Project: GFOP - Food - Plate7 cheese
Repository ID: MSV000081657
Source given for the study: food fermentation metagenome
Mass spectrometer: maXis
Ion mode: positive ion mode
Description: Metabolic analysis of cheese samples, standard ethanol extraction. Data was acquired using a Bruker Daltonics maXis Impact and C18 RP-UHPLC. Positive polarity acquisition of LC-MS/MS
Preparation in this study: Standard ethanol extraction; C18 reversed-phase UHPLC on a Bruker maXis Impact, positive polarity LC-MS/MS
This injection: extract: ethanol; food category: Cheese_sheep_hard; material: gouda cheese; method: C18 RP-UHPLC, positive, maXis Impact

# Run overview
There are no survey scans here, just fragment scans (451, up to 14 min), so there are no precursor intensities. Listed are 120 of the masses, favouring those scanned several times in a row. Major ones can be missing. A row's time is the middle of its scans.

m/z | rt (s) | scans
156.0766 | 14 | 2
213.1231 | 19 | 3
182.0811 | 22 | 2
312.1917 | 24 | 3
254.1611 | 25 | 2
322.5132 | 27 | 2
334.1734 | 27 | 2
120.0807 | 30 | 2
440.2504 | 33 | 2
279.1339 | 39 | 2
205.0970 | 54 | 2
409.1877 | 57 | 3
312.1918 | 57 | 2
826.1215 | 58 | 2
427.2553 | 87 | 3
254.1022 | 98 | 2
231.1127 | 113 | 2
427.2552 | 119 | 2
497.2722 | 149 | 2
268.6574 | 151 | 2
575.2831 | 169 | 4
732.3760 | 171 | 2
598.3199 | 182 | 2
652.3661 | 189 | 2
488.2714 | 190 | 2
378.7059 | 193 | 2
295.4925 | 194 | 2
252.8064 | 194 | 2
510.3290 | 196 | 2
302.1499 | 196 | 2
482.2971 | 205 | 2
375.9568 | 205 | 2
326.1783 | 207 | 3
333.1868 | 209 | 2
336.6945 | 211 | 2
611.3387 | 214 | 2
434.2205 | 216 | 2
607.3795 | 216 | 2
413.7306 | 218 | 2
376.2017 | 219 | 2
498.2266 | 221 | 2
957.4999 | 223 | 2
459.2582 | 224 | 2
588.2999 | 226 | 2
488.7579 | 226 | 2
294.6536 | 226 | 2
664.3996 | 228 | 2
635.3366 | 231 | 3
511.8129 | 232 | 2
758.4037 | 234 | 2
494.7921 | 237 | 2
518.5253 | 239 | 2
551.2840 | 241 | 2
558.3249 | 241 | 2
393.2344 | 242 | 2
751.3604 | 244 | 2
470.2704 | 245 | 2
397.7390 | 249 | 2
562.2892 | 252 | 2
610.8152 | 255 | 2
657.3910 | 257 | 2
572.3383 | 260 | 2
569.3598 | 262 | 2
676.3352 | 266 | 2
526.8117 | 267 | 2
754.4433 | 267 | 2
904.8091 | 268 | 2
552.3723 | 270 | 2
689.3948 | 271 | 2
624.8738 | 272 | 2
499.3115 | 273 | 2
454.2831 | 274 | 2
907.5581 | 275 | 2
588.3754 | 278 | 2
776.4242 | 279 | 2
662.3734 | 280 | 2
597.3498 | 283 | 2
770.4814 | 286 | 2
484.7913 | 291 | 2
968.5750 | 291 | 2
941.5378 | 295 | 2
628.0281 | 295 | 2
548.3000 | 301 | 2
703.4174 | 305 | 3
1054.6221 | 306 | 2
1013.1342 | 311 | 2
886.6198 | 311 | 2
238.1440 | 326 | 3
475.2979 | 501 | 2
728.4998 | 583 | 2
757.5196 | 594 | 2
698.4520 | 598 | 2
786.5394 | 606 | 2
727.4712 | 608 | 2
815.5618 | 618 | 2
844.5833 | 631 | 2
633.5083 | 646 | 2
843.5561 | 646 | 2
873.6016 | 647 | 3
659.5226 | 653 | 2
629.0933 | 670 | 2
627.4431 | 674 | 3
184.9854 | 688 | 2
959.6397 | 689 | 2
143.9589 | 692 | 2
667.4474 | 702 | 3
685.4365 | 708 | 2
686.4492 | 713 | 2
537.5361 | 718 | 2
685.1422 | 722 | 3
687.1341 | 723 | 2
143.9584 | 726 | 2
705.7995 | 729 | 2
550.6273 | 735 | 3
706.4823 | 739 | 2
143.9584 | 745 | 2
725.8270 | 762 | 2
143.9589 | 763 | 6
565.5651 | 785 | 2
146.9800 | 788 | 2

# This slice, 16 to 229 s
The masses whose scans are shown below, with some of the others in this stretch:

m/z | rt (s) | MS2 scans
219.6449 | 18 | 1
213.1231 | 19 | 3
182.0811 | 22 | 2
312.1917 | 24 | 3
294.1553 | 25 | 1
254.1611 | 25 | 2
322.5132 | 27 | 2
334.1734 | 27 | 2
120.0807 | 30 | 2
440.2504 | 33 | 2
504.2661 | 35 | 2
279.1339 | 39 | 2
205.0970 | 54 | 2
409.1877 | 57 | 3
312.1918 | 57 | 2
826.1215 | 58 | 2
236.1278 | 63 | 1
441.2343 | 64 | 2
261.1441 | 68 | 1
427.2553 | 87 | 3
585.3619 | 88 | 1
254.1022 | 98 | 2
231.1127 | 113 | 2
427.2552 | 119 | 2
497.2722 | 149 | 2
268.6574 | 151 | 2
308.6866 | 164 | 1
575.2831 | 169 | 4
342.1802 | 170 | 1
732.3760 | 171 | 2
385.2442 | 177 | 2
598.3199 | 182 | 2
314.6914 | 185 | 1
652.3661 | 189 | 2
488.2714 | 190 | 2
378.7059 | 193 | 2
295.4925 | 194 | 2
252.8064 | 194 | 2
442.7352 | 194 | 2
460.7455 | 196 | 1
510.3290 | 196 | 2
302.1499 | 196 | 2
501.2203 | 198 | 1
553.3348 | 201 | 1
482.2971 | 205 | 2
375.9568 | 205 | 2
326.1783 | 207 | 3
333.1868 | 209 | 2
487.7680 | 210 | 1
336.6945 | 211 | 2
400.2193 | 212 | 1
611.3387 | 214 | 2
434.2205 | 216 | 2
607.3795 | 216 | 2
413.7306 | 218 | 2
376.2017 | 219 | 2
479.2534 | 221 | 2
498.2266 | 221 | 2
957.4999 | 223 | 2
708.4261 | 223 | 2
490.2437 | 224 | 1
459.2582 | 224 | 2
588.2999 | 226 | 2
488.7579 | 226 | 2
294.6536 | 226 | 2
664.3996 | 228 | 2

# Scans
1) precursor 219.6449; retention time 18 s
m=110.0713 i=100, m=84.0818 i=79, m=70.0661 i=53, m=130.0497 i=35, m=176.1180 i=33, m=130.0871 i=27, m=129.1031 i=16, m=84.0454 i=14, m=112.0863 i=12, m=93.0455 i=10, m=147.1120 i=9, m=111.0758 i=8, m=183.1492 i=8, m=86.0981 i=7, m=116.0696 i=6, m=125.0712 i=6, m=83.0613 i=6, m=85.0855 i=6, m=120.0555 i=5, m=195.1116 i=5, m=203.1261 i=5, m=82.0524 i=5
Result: Formula: undetermined. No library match.

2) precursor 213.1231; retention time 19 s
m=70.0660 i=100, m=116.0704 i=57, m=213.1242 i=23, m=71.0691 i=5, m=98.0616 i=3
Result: Tentatively Pro-Pro, O=C(O)C1CCCN1C(=O)C1CCCN1 or a related isomer (C10H16N2O3, [M+H]+). Confidence 0.62. Likely class: Carboxylic acids and derivatives. A better scan would help confirm this.
Peaks: 213.1242 C10H17N2O3+ (precursor); 116.0704 C5H10NO2+ (loss of C5H7NO); 70.0660 C4H8N+

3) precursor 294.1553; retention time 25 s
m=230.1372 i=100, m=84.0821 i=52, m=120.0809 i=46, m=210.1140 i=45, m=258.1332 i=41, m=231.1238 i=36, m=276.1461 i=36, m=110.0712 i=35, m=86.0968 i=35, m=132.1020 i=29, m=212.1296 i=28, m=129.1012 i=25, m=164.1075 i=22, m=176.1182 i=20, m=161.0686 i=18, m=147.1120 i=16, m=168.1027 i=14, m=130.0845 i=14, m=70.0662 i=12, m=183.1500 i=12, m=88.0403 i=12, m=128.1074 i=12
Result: Ion formula probably C12H24NO7+.

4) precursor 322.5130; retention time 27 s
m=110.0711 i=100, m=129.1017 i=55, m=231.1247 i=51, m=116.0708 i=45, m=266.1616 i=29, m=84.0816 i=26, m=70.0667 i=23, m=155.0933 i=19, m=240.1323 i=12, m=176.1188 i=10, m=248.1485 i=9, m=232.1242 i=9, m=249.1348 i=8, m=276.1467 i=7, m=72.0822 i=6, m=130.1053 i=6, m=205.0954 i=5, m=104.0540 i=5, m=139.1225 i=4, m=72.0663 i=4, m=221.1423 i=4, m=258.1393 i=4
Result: Small ions: 116.0708 C5H10NO2+, 110.0711 C5H8N3+. Formula: undetermined. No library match.

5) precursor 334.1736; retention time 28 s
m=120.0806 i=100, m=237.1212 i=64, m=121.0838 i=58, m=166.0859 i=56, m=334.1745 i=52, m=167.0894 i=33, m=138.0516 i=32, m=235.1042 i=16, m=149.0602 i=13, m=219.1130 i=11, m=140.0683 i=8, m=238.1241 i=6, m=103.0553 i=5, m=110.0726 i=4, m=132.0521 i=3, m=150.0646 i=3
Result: [M+Na]+ of C15H25N3O4; probably Val-pro-pro, CC(C)C(N)C(=O)N1CCCC1C(=O)N1CCCC1C(=O)O or a near isomer. Confidence 0.71. Likely class: Polypeptides. A better scan would help confirm this.
Peaks: 334.1745 C15H25N3NaO4+ (precursor); 237.1212 C10H18N2NaO3+ (loss of C5H7NO); 235.1042 C10H16N2NaO3+ (loss of C5H9NO); 219.1130 C12H15N2O2+; 166.0859 C9H12NO2+; 149.0602 C9H9O2+; 140.0683 C5H11NNaO2+; 120.0806 C8H10N+

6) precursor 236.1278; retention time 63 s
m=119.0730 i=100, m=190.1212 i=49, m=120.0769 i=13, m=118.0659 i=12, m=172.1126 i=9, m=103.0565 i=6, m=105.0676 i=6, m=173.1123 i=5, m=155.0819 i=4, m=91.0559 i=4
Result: Ion formula probably C13H18NO3+. This spectrum alone may not be enough to confirm it. Confidence 0.67.
Peaks: 172.1126 C12H14N+ (loss of CH2O2 + H2O); 119.0730 C8H9N+•; 118.0659 C8H8N+
Structure candidates for C13H17NO3 [M+H]+, most likely first: CC(=O)C(C)NC(Cc1ccccc1)C(=O)O (in silico) 0.11; something else 0.89

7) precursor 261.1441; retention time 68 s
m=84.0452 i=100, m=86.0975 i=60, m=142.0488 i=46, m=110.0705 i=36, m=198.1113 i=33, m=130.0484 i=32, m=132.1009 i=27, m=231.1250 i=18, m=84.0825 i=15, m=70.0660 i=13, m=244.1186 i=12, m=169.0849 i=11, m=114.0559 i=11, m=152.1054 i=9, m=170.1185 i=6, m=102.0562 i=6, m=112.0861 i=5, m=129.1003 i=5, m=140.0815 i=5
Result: Tentatively gamma-Glutamylleucine, CC(C)CC(NC(=O)CCC(N)C(=O)O)C(=O)O or a related isomer (C11H20N2O5, [M+H]+). Confidence 0.50. Likely class: Carboxylic acids and derivatives. A better scan would help confirm this.
Peaks: 244.1186 C11H18NO5+ (loss of NH3); 198.1113 C10H16NO3+ (loss of CH5NO2); 169.0849 C9H13O3+ (loss of C2H8N2O2); 142.0488 C6H8NO3+; 132.1009 C6H14NO2+; 84.0452 C4H6NO+; 70.0660 C4H8N+

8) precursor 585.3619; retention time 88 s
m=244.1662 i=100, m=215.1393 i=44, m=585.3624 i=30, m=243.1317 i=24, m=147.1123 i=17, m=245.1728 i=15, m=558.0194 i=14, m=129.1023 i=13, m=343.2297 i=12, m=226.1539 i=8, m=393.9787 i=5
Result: Tentatively CCC(C)C(NC(=O)C(N)CCC(=O)O)C(=O)NC(C(=O)N1CCCC1C(=O)NC(CCCCN)C(=O)O)C(C)C or a related isomer (C27H48N6O8, [M+H]+). Confidence 0.52. Likely class: Polypeptides.
Peaks: 585.3624 C27H49N6O8+ (precursor); 343.2297 C11H31N6O6+; 244.1662 C11H22N3O3+; 243.1317 C9H17N5O3+•; 215.1393 C10H19N2O3+; 147.1123 C6H15N2O2+; 129.1023 C6H13N2O+
Structure candidates for C27H48N6O8 [M+H]+, most likely first: CCC(C)C(NC(=O)C(N)CCC(=O)O)C(=O)NC(C(=O)N1CCCC1C(=O)NC(CCCCN)C(=O)O)C(C)C 0.21; something else 0.79

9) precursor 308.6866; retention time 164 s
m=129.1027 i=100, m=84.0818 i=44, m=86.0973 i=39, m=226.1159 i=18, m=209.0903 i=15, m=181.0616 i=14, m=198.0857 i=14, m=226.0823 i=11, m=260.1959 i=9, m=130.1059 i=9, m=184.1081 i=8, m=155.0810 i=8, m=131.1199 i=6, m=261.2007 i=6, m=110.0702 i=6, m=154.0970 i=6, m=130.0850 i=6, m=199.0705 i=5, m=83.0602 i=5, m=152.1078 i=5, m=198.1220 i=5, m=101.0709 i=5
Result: Small ions: 83.0602 C4H7N2+. Formula: undetermined. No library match.

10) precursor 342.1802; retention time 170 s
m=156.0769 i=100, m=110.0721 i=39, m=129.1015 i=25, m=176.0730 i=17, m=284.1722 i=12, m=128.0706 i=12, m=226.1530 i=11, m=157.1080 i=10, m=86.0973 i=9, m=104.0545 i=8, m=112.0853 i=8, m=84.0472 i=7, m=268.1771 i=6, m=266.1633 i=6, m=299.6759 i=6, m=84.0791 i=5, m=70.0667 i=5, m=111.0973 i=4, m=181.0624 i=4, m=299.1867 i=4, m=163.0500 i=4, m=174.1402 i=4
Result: Small ions: 157.1080 C6H13N4O+, 156.0769 C6H10N3O2+, 128.0706 C6H10NO2+. Formula: undetermined. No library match.

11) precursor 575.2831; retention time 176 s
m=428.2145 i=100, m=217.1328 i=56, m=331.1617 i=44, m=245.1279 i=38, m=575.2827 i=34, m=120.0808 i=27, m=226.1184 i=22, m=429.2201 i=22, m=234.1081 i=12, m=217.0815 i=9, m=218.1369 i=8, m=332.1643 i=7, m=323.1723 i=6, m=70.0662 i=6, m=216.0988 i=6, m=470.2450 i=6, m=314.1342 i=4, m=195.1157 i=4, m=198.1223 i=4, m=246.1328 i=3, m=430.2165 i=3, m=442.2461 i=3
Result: [M+H]+ of C27H38N6O8; probably NC(=O)CCC(NC(=O)C1CCCN1C(=O)C1CCCN1C(=O)C(N)Cc1ccccc1)C(=O)NC(CO)C(=O)O or a near isomer. Confidence 0.76. Likely class: Polypeptides.
Peaks: 575.2827 C27H39N6O8+ (precursor); 428.2145 C18H30N5O7+; 331.1617 C13H23N4O6+; 314.1342 C13H20N3O6+; 245.1279 C14H17N2O2+; 234.1081 C8H16N3O5+; 226.1184 C10H16N3O3+; 217.1328 C13H17N2O+; 217.0815 C8H13N2O5+; 120.0808 C8H10N+

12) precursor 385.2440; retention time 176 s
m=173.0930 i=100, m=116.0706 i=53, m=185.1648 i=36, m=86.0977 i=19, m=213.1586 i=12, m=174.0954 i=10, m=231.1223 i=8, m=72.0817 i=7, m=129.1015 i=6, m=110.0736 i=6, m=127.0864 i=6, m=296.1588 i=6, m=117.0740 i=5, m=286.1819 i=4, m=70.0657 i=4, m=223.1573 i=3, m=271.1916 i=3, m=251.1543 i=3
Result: C18H33N4O5+; most likely C18H32N4O5 as [M+H]+. No structure assigned.

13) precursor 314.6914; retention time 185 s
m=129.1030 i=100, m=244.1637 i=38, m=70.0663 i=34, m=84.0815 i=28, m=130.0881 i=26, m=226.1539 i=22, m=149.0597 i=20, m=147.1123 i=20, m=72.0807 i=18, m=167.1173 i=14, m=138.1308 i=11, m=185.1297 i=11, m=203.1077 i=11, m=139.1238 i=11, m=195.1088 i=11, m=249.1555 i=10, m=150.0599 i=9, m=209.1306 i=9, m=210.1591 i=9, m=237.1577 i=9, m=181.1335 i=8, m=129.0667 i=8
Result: Small ions: 72.0807 C4H10N+. Formula: undetermined. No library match.

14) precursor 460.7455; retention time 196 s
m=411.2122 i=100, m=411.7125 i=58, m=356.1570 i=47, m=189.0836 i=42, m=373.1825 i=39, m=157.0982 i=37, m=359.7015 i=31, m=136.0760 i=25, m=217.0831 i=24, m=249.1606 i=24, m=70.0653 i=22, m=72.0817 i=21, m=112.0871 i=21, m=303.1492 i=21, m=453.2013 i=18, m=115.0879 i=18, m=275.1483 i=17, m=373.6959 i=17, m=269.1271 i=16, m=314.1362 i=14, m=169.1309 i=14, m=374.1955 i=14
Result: Small ions: 136.0760 C8H10NO+, 112.0871 C5H10N3+, 70.0653 C4H8N+. Formula: undetermined. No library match.

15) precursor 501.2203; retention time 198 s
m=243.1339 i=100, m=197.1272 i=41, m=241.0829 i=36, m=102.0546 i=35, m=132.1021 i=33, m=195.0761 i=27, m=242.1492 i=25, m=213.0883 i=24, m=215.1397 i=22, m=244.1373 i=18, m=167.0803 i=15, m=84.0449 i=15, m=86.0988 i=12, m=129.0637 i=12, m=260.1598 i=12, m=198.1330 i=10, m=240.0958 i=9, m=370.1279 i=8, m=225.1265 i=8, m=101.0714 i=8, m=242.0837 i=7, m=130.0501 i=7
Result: Small ions: 132.1021 C6H14NO2+, 130.0501 C5H8NO3+, 102.0546 C4H8NO2+, 101.0714 C4H9N2O+. Formula: undetermined. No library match.

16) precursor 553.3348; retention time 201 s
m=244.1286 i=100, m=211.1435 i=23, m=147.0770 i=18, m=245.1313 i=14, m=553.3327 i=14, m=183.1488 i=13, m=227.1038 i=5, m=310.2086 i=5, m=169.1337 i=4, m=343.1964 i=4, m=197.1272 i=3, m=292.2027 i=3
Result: Tentatively CC(C)CC(N)C(=O)N1CCCC1C(=O)NC(C(=O)N1CCCC1C(=O)NC(CCC(N)=O)C(=O)O)C(C)C or a related isomer (C26H44N6O7, [M+H]+). Confidence 0.54.
Peaks: 553.3327 C26H45N6O7+ (precursor); 310.2086 C11H28N5O5+; 244.1286 C10H18N3O4+; 227.1038 C11H11N6+; 211.1435 C11H19N2O2+; 183.1488 C10H19N2O+; 169.1337 C9H17N2O+; 147.0770 C5H11N2O3+

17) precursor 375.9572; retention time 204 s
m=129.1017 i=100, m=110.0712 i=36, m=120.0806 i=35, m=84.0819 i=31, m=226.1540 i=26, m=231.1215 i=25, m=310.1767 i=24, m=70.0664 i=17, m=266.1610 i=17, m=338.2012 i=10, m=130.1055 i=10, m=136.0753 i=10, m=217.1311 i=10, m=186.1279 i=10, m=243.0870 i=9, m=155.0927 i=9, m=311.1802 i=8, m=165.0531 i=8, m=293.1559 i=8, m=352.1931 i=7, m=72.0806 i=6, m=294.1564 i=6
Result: Small ions: 155.0927 C6H11N4O+, 136.0753 C8H10NO+, 129.1017 C6H13N2O+, 120.0806 C8H10N+, 110.0712 C5H8N3+, 72.0806 C4H10N+. Formula: undetermined. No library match.

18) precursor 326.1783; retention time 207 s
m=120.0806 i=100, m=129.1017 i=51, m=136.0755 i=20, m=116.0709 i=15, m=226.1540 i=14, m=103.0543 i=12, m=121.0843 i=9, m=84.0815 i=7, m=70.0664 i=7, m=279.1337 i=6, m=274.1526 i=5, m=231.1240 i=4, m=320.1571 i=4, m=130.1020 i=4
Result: Small ions: 136.0755 C8H10NO+, 129.1017 C6H13N2O+, 120.0806 C8H10N+, 116.0709 C5H10NO2+, 103.0543 C8H7+. Formula: undetermined. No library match.

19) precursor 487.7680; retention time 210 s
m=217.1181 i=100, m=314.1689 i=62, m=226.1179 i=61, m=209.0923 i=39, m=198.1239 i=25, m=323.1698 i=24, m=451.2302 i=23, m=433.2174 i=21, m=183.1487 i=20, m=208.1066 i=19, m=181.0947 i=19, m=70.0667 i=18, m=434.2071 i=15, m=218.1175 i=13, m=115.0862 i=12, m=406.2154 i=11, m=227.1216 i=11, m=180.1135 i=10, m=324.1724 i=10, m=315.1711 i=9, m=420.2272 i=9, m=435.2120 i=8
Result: Small ions: 115.0862 C5H11N2O+. Formula: undetermined. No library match.

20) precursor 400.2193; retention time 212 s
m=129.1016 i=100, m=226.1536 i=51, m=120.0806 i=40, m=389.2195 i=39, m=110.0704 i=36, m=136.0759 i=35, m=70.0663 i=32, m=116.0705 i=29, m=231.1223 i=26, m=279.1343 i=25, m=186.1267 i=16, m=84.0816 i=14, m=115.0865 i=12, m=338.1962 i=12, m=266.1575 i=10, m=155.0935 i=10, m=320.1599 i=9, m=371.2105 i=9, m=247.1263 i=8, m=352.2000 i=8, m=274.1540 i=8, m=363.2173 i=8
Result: Small ions: 136.0759 C8H10NO+, 129.1016 C6H13N2O+, 120.0806 C8H10N+, 116.0705 C5H10NO2+, 115.0865 C5H11N2O+. Formula: undetermined. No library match.

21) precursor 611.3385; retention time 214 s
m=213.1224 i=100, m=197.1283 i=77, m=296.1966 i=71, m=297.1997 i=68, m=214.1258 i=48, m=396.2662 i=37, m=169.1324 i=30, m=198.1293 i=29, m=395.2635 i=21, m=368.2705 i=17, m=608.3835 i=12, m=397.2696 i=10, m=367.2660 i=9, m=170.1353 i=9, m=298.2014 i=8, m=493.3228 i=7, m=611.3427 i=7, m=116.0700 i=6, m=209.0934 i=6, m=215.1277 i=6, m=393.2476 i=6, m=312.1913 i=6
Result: C28H47N6O9+; most likely C28H46N6O9 as [M+H]+. No structure assigned. A better scan would help confirm this. Confidence 0.82.
Peaks: 611.3427 C28H47N6O9+ (precursor); 395.2635 C19H39O8+; 393.2476 C19H37O8+; 367.2660 C14H35N6O5+; 312.1913 C15H26N3O4+; 296.1966 C15H26N3O3+; 213.1224 C10H17N2O3+; 197.1283 C10H17N2O2+; 116.0700 C5H10NO2+
Structure candidates for C28H46N6O9 [M+H]+, most likely first: CCC(C)C(NC(=O)C(NC(=O)C1CCCN1C(=O)C(N)CCC(=O)O)C(C)C)C(=O)NCC(=O)N1CCCC1C(=O)O (in silico) 0.07; CC(C)CC(NC(=O)C(NC(=O)C1CCCN1C(=O)C(N)CCC(=O)O)C(C)C)C(=O)NCC(=O)N1CCCC1C(=O)O (in silico) 0.04; something else 0.89

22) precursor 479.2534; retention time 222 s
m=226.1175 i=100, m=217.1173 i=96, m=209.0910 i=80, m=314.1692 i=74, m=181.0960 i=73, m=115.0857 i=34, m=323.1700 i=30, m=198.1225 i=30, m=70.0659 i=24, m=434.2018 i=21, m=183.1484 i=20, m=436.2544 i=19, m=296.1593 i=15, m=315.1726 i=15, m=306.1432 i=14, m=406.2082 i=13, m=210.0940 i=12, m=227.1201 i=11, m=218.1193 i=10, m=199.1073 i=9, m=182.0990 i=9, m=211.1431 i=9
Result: Ion formula probably C20H39N4O7S+. This ion alone may not settle the call. Confidence 0.57.
Peaks: 314.1692 C18H24N3S+; 296.1593 C14H22N3O4+; 226.1175 C10H16N3O3+; 217.1173 C9H17N2O4+; 211.1431 C11H19N2O2+; 209.0910 C10H13N2O3+; 199.1073 C9H15N2O3+; 183.1484 C10H19N2O+; 181.0960 C9H13N2O2+; 115.0857 C5H11N2O+; 70.0659 C4H8N+

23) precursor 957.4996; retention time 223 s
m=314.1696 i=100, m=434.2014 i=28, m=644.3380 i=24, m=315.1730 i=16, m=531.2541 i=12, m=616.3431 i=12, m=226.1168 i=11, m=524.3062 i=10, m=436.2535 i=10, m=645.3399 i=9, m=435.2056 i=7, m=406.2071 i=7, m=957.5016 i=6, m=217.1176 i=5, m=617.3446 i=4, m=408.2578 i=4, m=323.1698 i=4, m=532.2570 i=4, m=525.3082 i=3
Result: C45H69N10O13+; most likely C45H68N10O13 as [M+H]+. No structure assigned. Confidence 0.74.
Peaks: 957.5016 C45H69N10O13+ (precursor); 436.2535 C20H38NO9+; 434.2014 C19H32NO10+; 314.1696 C12H22N6O4+•; 226.1168 C8H14N6O2+•; 217.1176 C9H17N2O4+

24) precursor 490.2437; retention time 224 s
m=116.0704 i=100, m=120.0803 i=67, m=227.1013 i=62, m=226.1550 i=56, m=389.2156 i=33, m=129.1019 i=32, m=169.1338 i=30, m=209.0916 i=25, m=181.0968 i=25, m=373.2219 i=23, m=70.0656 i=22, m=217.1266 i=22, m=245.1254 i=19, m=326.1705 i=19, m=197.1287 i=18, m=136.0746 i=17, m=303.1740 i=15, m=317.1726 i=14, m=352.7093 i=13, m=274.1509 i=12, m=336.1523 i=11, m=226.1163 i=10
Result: Small ions: 169.1338 C9H17N2O+, 129.1019 C6H13N2O+, 120.0803 C8H10N+, 116.0704 C5H10NO2+. Formula: undetermined. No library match.

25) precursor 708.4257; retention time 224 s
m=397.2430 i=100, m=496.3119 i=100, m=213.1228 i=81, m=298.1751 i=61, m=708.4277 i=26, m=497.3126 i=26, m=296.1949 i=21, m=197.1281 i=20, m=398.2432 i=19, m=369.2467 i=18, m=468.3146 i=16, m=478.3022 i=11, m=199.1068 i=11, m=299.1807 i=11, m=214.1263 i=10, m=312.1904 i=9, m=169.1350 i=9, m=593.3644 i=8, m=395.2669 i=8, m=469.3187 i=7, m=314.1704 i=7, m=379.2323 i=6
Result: [M+H]+ of C34H57N7O9; probably CC(C)C(NC(=O)C(NC(=O)C1CCCN1C(=O)C(N)C(C)O)C(C)C)C(=O)NC(C(=O)N1CCCC1C(=O)N1CCCC1C(=O)O)C(C)C or a near isomer. Confidence 0.79. Likely class: Polypeptides.
Peaks: 708.4277 C34H58N7O9+ (precursor); 593.3644 C29H49N6O7+; 496.3119 C24H42N5O6+; 468.3146 C18H42N7O7+; 398.2432 C23H32N3O3+; 379.2323 C18H35O8+; 314.1704 C14H24N3O5+; 298.1751 C14H24N3O4+; 213.1228 C10H17N2O3+; 199.1068 C9H15N2O3+; 197.1281 C10H17N2O2+

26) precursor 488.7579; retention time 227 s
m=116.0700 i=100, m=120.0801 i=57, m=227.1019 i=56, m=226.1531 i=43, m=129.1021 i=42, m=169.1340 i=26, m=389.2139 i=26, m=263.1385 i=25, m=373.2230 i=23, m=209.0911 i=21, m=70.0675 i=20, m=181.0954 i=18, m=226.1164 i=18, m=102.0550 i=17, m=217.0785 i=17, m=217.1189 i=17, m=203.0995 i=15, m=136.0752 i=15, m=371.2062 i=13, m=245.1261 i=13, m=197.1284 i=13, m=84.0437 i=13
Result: Small ions: 136.0752 C8H10NO+, 129.1021 C6H13N2O+, 102.0550 C4H8NO2+. Formula: undetermined. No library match.

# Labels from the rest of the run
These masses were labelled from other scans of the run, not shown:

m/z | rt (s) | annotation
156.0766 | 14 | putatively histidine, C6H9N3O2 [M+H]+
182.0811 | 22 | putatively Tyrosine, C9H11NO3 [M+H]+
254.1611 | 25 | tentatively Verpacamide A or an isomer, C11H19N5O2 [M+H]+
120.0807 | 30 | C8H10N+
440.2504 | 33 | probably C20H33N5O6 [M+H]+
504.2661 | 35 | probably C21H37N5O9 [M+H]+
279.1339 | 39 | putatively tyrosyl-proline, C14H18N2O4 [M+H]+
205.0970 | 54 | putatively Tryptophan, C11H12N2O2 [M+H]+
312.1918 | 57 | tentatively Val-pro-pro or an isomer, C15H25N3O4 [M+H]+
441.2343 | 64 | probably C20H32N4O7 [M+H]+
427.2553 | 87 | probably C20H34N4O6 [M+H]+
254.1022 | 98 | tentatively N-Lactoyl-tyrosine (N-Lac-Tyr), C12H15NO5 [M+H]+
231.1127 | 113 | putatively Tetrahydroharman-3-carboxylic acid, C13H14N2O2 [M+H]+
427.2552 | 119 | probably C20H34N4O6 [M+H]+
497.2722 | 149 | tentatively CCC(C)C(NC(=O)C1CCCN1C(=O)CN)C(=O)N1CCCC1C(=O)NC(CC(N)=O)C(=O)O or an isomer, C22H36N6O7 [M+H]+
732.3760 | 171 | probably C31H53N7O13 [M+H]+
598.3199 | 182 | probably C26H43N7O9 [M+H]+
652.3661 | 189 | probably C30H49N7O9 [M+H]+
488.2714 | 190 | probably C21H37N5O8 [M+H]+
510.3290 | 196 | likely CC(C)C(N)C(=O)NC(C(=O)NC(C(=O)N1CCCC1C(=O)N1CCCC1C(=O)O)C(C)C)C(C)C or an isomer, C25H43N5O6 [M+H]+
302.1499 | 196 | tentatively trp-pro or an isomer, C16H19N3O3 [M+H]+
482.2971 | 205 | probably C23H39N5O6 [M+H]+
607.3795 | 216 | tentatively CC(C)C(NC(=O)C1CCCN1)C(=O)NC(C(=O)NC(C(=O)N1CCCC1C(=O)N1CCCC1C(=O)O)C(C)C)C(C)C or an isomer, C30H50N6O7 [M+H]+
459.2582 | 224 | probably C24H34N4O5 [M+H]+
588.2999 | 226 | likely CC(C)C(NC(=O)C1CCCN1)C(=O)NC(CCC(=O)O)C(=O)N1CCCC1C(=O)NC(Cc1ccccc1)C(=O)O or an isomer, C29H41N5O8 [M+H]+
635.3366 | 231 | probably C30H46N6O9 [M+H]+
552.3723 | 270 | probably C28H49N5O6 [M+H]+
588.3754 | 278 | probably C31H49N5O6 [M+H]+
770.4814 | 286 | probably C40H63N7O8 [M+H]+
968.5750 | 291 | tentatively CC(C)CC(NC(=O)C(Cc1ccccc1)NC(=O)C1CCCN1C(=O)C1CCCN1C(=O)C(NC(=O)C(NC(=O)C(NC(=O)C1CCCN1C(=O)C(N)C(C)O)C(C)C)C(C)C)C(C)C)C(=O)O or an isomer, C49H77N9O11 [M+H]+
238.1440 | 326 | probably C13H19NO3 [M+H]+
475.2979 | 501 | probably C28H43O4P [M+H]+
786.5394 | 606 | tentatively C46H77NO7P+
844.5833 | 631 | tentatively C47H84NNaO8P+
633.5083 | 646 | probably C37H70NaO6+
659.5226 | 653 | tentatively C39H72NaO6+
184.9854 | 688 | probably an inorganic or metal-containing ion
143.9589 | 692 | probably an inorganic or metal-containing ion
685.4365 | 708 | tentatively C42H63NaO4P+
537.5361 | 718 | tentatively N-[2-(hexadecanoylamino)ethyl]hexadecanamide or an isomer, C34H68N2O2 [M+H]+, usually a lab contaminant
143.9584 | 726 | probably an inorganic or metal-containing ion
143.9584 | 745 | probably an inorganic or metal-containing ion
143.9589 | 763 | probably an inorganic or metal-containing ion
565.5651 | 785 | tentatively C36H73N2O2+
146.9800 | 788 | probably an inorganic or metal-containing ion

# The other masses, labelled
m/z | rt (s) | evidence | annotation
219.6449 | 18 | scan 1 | unassigned
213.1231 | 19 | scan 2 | tentatively Pro-Pro or an isomer, C10H16N2O3 [M+H]+
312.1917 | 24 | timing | probably [M+H]+ of the molecule that gives 334.1734 (likely Val-pro-pro or an isomer)
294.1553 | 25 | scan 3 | tentatively C12H24NO7+
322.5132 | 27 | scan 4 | unassigned
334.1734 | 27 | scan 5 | likely Val-pro-pro or an isomer, C15H25N3O4 [M+Na]+
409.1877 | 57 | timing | probably [2M+H]+ of the molecule that gives 205.0970 (putatively Tryptophan)
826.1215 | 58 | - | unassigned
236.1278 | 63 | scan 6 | tentatively C13H18NO3+
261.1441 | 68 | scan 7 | tentatively gamma-Glutamylleucine or an isomer, C11H20N2O5 [M+H]+
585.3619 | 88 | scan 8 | tentatively CCC(C)C(NC(=O)C(N)CCC(=O)O)C(=O)NC(C(=O)N1CCCC1C(=O)NC(CCCCN)C(=O)O)C(C)C or an isomer, C27H48N6O8 [M+H]+
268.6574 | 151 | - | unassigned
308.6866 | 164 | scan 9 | unassigned
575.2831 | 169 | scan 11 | likely NC(=O)CCC(NC(=O)C1CCCN1C(=O)C1CCCN1C(=O)C(N)Cc1ccccc1)C(=O)NC(CO)C(=O)O or an isomer, C27H38N6O8 [M+H]+
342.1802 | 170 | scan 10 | unassigned
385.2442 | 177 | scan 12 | probably C18H32N4O5 [M+H]+
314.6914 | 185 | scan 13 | unassigned
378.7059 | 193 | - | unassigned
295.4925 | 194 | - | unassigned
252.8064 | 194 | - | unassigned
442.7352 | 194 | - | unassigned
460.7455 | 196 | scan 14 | unassigned
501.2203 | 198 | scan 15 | unassigned
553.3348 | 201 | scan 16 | tentatively CC(C)CC(N)C(=O)N1CCCC1C(=O)NC(C(=O)N1CCCC1C(=O)NC(CCC(N)=O)C(=O)O)C(C)C or an isomer, C26H44N6O7 [M+H]+
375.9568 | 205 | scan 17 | unassigned
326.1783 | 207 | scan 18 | unassigned
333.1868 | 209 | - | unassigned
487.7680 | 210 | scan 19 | unassigned
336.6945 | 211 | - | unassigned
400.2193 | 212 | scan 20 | unassigned
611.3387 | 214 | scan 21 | probably C28H46N6O9 [M+H]+
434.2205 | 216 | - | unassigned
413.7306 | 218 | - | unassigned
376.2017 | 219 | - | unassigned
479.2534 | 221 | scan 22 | tentatively C20H39N4O7S+
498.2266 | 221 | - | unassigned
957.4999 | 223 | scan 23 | probably C45H68N10O13 [M+H]+
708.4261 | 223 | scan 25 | likely CC(C)C(NC(=O)C(NC(=O)C1CCCN1C(=O)C(N)C(C)O)C(C)C)C(=O)NC(C(=O)N1CCCC1C(=O)N1CCCC1C(=O)O)C(C)C or an isomer, C34H57N7O9 [M+H]+
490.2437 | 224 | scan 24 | unassigned
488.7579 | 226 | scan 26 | unassigned
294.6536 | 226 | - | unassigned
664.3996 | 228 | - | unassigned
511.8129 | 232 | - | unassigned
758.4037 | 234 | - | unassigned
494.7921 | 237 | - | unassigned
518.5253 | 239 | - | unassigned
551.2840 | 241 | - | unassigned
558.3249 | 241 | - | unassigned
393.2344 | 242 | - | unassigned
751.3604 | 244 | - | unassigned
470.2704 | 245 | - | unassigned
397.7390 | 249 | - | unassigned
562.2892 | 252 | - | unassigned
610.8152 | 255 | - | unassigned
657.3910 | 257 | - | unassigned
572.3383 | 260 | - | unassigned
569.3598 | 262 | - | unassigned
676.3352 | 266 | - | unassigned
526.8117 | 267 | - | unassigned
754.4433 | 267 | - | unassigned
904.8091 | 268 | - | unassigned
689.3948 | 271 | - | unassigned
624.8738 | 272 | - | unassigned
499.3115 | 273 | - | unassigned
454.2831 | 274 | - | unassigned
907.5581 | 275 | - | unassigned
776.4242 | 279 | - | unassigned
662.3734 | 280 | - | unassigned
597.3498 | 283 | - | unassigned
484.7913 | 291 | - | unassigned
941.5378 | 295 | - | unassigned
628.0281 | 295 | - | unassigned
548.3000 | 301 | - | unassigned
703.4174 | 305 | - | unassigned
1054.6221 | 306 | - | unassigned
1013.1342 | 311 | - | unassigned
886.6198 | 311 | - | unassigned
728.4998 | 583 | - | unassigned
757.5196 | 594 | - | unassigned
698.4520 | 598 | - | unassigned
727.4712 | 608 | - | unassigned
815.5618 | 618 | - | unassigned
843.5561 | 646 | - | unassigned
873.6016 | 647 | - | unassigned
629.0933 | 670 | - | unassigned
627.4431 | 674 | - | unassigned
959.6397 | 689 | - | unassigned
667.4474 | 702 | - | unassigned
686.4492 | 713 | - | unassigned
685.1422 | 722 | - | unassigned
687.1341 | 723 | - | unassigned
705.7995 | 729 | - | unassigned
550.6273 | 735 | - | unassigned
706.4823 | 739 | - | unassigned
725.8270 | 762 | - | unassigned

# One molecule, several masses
- At 27 s, 2 masses probably come from one molecule, likely Val-pro-pro or an isomer (C15H25N3O4): 334.1734 [M+Na]+ and 312.1917 [M+H]+.
- At 54 s, 2 masses probably come from one molecule, putatively Tryptophan (C11H12N2O2): 205.0970 [M+H]+ and 409.1877 [2M+H]+.